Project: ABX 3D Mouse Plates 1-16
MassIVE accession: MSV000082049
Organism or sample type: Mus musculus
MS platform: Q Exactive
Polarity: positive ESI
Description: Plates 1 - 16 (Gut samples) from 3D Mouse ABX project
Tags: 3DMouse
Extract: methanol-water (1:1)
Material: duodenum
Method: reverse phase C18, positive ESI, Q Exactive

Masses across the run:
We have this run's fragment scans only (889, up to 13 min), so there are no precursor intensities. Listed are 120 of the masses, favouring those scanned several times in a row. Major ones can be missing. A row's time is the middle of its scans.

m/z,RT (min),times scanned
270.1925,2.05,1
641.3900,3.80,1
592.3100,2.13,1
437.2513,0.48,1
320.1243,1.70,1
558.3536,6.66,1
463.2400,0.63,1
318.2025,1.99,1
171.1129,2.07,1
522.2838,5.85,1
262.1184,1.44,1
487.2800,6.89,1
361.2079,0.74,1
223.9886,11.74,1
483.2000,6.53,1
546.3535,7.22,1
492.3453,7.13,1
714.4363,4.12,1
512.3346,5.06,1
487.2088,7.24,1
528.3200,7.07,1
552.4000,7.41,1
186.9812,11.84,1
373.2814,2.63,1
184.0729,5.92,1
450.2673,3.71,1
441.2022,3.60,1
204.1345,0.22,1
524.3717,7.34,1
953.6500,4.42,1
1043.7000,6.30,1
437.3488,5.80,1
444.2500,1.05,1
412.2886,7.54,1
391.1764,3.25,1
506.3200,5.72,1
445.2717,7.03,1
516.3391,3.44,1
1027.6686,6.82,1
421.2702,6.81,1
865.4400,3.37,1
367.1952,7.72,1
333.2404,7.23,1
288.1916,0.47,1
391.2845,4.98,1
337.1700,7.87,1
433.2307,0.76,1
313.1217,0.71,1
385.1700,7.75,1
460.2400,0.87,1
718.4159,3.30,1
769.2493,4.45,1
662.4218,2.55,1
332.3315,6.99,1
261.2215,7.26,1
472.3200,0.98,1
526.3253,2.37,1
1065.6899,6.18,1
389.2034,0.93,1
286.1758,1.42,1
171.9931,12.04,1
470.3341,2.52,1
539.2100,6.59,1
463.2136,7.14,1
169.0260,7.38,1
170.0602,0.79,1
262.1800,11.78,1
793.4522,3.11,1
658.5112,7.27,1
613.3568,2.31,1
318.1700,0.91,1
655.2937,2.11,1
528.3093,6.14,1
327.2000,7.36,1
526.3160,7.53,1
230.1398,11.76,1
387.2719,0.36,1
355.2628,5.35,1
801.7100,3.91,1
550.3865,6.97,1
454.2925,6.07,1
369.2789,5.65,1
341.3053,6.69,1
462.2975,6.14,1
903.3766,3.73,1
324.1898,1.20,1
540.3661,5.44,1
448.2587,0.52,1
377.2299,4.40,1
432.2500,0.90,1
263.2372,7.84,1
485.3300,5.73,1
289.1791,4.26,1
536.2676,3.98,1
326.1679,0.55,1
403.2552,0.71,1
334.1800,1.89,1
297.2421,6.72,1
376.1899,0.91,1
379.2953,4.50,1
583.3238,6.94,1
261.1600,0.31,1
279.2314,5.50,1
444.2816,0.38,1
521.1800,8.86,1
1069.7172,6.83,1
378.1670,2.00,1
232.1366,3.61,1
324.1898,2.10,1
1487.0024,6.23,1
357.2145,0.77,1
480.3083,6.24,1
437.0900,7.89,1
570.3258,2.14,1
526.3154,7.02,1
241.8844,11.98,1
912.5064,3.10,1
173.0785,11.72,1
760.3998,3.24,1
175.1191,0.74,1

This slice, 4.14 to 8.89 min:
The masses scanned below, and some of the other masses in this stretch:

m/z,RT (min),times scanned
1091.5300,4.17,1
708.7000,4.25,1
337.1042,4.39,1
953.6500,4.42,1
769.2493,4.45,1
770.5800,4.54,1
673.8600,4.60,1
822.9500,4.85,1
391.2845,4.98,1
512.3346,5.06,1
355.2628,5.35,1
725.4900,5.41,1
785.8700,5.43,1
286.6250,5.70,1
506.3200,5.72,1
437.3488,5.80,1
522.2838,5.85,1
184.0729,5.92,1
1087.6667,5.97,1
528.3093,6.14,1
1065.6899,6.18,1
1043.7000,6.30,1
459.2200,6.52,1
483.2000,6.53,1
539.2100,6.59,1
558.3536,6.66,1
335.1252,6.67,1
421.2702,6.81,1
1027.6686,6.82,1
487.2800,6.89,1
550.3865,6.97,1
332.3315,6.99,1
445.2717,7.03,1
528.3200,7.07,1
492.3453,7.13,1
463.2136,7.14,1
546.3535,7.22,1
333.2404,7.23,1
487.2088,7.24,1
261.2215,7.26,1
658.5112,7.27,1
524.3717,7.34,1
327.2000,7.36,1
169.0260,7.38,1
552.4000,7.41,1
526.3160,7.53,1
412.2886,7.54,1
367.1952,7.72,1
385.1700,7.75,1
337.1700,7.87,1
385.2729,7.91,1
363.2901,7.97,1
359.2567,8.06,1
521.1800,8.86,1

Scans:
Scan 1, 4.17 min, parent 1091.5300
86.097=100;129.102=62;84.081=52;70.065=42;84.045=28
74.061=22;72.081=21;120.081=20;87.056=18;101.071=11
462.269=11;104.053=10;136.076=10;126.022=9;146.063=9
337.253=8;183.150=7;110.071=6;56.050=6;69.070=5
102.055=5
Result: Tentative composition C52H89KN2NaO14S2+. This ion alone may not settle the call.
Peak formulas, by exact mass: 146.063 C6H12NOS+; 136.076 C8H10NO+; 126.022 C2H8NO3S+; 120.081 C8H10N+; 104.053 C4H10NS+; 102.055 C4H8NO2+; 101.071 C4H9N2O+; 87.056 C3H7N2O+; 86.097 C5H12N+; 84.081 C5H10N+; 84.045 C4H6NO+; 74.061 C3H8NO+; 72.081 C4H10N+; 70.065 C4H8N+; 69.070 C5H9+; 56.050 C3H6N+

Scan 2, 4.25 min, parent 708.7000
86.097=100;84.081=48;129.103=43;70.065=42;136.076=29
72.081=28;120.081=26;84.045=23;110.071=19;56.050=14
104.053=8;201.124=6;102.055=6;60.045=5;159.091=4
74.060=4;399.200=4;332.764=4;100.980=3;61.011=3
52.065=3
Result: Low-mass fragments fit 136.076 C8H10NO+, 120.081 C8H10N+, 110.071 C5H8N3+, 102.055 C4H8NO2+, 86.097 C5H12N+, 84.081 C5H10N+, 84.045 C4H6NO+, 72.081 C4H10N+, 70.065 C4H8N+, 60.045 C2H6NO+, 56.050 C3H6N+. No formula scored well. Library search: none.

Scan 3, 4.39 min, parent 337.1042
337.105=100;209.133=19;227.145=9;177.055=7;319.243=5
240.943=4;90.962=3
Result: Likely p-Hydroxyphenethyl trans-ferulate, COc1cc(C=CC(=O)OCCc2ccc(O)cc2)ccc1O or a close isomer (C18H18O5, [M+Na]+). This scan alone may not settle the call.
Structure candidates for C18H18O5 [M+Na]+, most likely first: p-Hydroxyphenethyl trans-ferulate, COc1cc(C=CC(=O)OCCc2ccc(O)cc2)ccc1O (12%); none of these (88%)
Peak formulas, by exact mass: 337.105 C18H18NaO5+ precursor; 209.133 C16H17+; 177.055 C10H9O3+

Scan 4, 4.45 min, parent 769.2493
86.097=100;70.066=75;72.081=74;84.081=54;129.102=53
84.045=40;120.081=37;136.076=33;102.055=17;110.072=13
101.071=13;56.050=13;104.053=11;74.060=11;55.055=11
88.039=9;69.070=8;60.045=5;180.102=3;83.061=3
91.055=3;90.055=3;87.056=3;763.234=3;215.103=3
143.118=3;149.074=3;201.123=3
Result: Low-mass fragments fit 136.076 C8H10NO+, 120.081 C8H10N+, 110.072 C5H8N3+, 102.055 C4H8NO2+, 101.071 C4H9N2O+, 88.039 C3H6NO2+, 86.097 C5H12N+, 84.081 C5H10N+, 84.045 C4H6NO+, 74.060 C3H8NO+, 72.081 C4H10N+, 70.066 C4H8N+, 69.070 C5H9+, 56.050 C3H6N+, 55.055 C4H7+. No formula scored well. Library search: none.

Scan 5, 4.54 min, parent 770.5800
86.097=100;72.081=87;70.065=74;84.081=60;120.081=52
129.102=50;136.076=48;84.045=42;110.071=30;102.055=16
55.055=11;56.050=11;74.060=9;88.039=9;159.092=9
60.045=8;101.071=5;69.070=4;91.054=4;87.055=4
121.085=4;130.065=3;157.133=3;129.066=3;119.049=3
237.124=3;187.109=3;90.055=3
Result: Low-mass fragments fit 159.092 C10H11N2+, 136.076 C8H10NO+, 120.081 C8H10N+, 110.071 C5H8N3+, 102.055 C4H8NO2+, 88.039 C3H6NO2+, 86.097 C5H12N+, 84.081 C5H10N+, 84.045 C4H6NO+, 74.060 C3H8NO+, 72.081 C4H10N+, 70.065 C4H8N+, 60.045 C2H6NO+, 56.050 C3H6N+, 55.055 C4H7+. No formula scored well. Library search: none.

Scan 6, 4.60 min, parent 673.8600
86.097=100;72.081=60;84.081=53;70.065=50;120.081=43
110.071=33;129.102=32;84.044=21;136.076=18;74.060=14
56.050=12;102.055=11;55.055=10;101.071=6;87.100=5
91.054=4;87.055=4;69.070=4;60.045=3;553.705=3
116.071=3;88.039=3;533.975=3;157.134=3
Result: Low-mass fragments fit 136.076 C8H10NO+, 120.081 C8H10N+, 110.071 C5H8N3+, 102.055 C4H8NO2+, 101.071 C4H9N2O+, 86.097 C5H12N+, 84.081 C5H10N+, 84.044 C4H6NO+, 74.060 C3H8NO+, 72.081 C4H10N+, 70.065 C4H8N+, 56.050 C3H6N+, 55.055 C4H7+. No formula scored well. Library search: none.

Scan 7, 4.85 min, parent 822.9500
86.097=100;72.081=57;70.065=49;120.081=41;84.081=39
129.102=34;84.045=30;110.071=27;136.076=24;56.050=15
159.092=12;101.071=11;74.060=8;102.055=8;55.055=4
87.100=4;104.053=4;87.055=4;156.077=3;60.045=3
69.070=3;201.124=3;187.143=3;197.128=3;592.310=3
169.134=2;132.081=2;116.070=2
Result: Low-mass fragments fit 159.092 C10H11N2+, 136.076 C8H10NO+, 120.081 C8H10N+, 110.071 C5H8N3+, 102.055 C4H8NO2+, 101.071 C4H9N2O+, 86.097 C5H12N+, 84.081 C5H10N+, 84.045 C4H6NO+, 74.060 C3H8NO+, 72.081 C4H10N+, 70.065 C4H8N+, 56.050 C3H6N+. No formula scored well. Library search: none.

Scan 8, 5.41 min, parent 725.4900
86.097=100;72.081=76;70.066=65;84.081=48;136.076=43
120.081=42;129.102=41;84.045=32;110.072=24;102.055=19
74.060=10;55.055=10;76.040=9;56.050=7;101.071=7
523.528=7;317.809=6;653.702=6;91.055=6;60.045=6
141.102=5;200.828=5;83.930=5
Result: Low-mass fragments fit 141.102 C7H13N2O+, 136.076 C8H10NO+, 120.081 C8H10N+, 110.072 C5H8N3+, 102.055 C4H8NO2+, 101.071 C4H9N2O+, 91.055 C7H7+, 86.097 C5H12N+, 84.081 C5H10N+, 84.045 C4H6NO+, 76.040 C2H6NO2+, 74.060 C3H8NO+, 72.081 C4H10N+, 70.066 C4H8N+, 60.045 C2H6NO+, 56.050 C3H6N+, 55.055 C4H7+. No formula scored well. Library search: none.

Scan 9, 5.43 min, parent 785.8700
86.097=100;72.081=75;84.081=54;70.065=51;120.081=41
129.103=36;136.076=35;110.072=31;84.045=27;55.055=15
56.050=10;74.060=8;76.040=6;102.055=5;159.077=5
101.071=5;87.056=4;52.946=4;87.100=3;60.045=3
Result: Low-mass fragments fit 136.076 C8H10NO+, 120.081 C8H10N+, 110.072 C5H8N3+, 102.055 C4H8NO2+, 86.097 C5H12N+, 84.081 C5H10N+, 84.045 C4H6NO+, 76.040 C2H6NO2+, 74.060 C3H8NO+, 72.081 C4H10N+, 70.065 C4H8N+, 56.050 C3H6N+, 55.055 C4H7+. No formula scored well. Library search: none.

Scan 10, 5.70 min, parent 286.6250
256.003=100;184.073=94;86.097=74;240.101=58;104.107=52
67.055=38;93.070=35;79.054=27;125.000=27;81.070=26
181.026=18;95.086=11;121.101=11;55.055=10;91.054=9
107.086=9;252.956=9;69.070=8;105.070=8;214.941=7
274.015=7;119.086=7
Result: Low-mass fragments fit 86.097 C5H12N+, 81.070 C6H9+, 79.054 C6H7+, 69.070 C5H9+, 67.055 C5H7+, 55.055 C4H7+. No formula scored well. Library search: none.

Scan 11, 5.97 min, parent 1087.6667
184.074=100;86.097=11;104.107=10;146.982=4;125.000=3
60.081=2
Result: Tentative composition C56H101N2O14P2+.
Peak formulas, by exact mass: 184.074 C5H15NO4P+; 104.107 C5H14NO+; 86.097 C5H12N+

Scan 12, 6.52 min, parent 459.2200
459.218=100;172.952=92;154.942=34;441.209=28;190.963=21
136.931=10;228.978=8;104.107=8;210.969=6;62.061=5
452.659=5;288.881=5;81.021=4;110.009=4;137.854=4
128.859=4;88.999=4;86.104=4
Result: Losses from the precursor: H2O to 441.209. Low-mass fragments fit 104.107 C5H14NO+, 62.061 C2H8NO+. No formula scored well. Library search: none.

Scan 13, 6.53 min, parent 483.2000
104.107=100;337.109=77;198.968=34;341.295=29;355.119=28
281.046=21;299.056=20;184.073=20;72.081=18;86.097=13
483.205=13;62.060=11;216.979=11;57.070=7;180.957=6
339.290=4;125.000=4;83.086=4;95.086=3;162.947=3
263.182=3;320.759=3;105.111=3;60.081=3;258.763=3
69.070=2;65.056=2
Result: Low-mass fragments fit 104.107 C5H14NO+, 86.097 C5H12N+, 72.081 C4H10N+, 62.060 C2H8NO+, 57.070 C4H9+. No formula scored well. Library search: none.

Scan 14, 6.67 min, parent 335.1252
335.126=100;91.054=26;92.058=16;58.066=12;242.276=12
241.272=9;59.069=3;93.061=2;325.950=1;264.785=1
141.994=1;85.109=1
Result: Low-mass fragments fit 91.054 C7H7+, 58.066 C3H8N+. No formula scored well. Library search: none.

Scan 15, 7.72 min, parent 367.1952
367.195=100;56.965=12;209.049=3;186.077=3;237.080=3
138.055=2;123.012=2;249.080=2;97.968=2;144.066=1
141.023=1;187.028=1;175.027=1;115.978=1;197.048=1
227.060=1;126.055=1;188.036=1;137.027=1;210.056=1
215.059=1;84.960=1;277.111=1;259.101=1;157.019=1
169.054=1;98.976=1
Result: Low-mass fragments fit 144.066 C6H10NO3+, 138.055 C7H8NO2+, 126.055 C6H8NO2+. No formula scored well. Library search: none.

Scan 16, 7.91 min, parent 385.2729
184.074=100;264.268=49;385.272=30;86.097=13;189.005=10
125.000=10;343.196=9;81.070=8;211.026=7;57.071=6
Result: Low-mass fragments fit 86.097 C5H12N+, 81.070 C6H9+, 57.071 C4H9+. No formula scored well. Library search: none.

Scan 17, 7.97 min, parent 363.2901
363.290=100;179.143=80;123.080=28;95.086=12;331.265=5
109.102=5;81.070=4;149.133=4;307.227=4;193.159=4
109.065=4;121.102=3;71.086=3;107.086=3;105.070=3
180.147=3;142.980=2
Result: Tentatively methyl 11-(3,4-dimethyl-5-pentylfuran-2-yl)undec-10-enoate, CCCCCc1oc(C=CCCCCCCCCC(=O)OC)c(C)c1C or a related isomer (C23H38O3, [M+H]+). Likely class: Fatty Acyls.
Peak formulas, by exact mass: 363.290 C23H39O3+ precursor; 331.265 C22H35O2+ (loss of CH4O); 307.227 C19H31O3+ (loss of C4H8); 193.159 C13H21O+; 179.143 C12H19O+; 149.133 C11H17+; 123.080 C8H11O+; 109.102 C8H13+; 109.065 C7H9O+; 95.086 C7H11+; 81.070 C6H9+

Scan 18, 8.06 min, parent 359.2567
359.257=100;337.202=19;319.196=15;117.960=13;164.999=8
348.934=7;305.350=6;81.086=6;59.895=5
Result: Composition C21H36NaO3+; not identified further. This ion alone may not settle the call.

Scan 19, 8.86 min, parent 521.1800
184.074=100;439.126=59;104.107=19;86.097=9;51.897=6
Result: Low-mass fragments fit 104.107 C5H14NO+, 86.097 C5H12N+. No formula scored well. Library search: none.

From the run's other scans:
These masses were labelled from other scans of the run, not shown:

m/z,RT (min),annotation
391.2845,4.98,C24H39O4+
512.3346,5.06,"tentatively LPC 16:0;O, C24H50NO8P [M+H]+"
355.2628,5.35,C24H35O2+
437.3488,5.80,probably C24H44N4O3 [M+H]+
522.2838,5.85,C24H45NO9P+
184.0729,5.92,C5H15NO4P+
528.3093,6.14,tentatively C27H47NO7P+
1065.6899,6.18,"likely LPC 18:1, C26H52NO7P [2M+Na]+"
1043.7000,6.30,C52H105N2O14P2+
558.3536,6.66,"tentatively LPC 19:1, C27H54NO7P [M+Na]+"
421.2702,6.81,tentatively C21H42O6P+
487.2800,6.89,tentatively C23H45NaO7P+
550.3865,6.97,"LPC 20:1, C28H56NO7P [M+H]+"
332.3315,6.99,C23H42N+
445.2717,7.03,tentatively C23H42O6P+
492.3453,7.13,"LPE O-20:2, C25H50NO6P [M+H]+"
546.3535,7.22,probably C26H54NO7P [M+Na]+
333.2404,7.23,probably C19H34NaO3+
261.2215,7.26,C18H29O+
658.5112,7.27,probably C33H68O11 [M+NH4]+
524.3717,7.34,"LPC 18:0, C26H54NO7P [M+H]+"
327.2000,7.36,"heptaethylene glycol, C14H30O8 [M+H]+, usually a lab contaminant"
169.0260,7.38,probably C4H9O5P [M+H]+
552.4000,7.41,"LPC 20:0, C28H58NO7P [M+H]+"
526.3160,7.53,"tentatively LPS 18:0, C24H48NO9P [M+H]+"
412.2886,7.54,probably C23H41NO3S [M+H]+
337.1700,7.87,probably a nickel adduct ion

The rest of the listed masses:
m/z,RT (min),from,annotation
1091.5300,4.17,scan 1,tentatively C52H89KN2NaO14S2+
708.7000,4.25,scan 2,unassigned
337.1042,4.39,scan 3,"likely p-Hydroxyphenethyl trans-ferulate or an isomer, C18H18O5 [M+Na]+"
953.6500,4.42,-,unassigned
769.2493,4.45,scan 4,unassigned
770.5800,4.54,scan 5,unassigned
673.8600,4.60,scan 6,unassigned
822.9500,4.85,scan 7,unassigned
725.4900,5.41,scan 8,unassigned
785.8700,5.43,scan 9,unassigned
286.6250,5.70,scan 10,unassigned
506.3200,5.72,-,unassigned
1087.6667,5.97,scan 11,tentatively C56H101N2O14P2+
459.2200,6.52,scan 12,unassigned
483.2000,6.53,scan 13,unassigned
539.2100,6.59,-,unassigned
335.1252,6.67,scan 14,unassigned
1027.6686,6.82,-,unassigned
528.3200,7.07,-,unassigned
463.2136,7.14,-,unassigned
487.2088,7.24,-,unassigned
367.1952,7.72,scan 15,unassigned
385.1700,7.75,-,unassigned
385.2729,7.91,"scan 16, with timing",probably [M+Na]+ of the molecule that gives 363.2901 (C23H38O3)
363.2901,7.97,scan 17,"tentatively methyl 11-(3,4-dimethyl-5-pentylfuran-2-yl)undec-10-enoate or an isomer, C23H38O3 [M+H]+"
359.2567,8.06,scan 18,probably C21H36NaO3+
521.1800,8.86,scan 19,unassigned

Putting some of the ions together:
- At 7.97 min, 2 masses probably come from one molecule, tentatively methyl 11-(3,4-dimethyl-5-pentylfuran-2-yl)undec-10-enoate or an isomer (C23H38O3): 363.2901 [M+H]+ and 385.2729 [M+Na]+.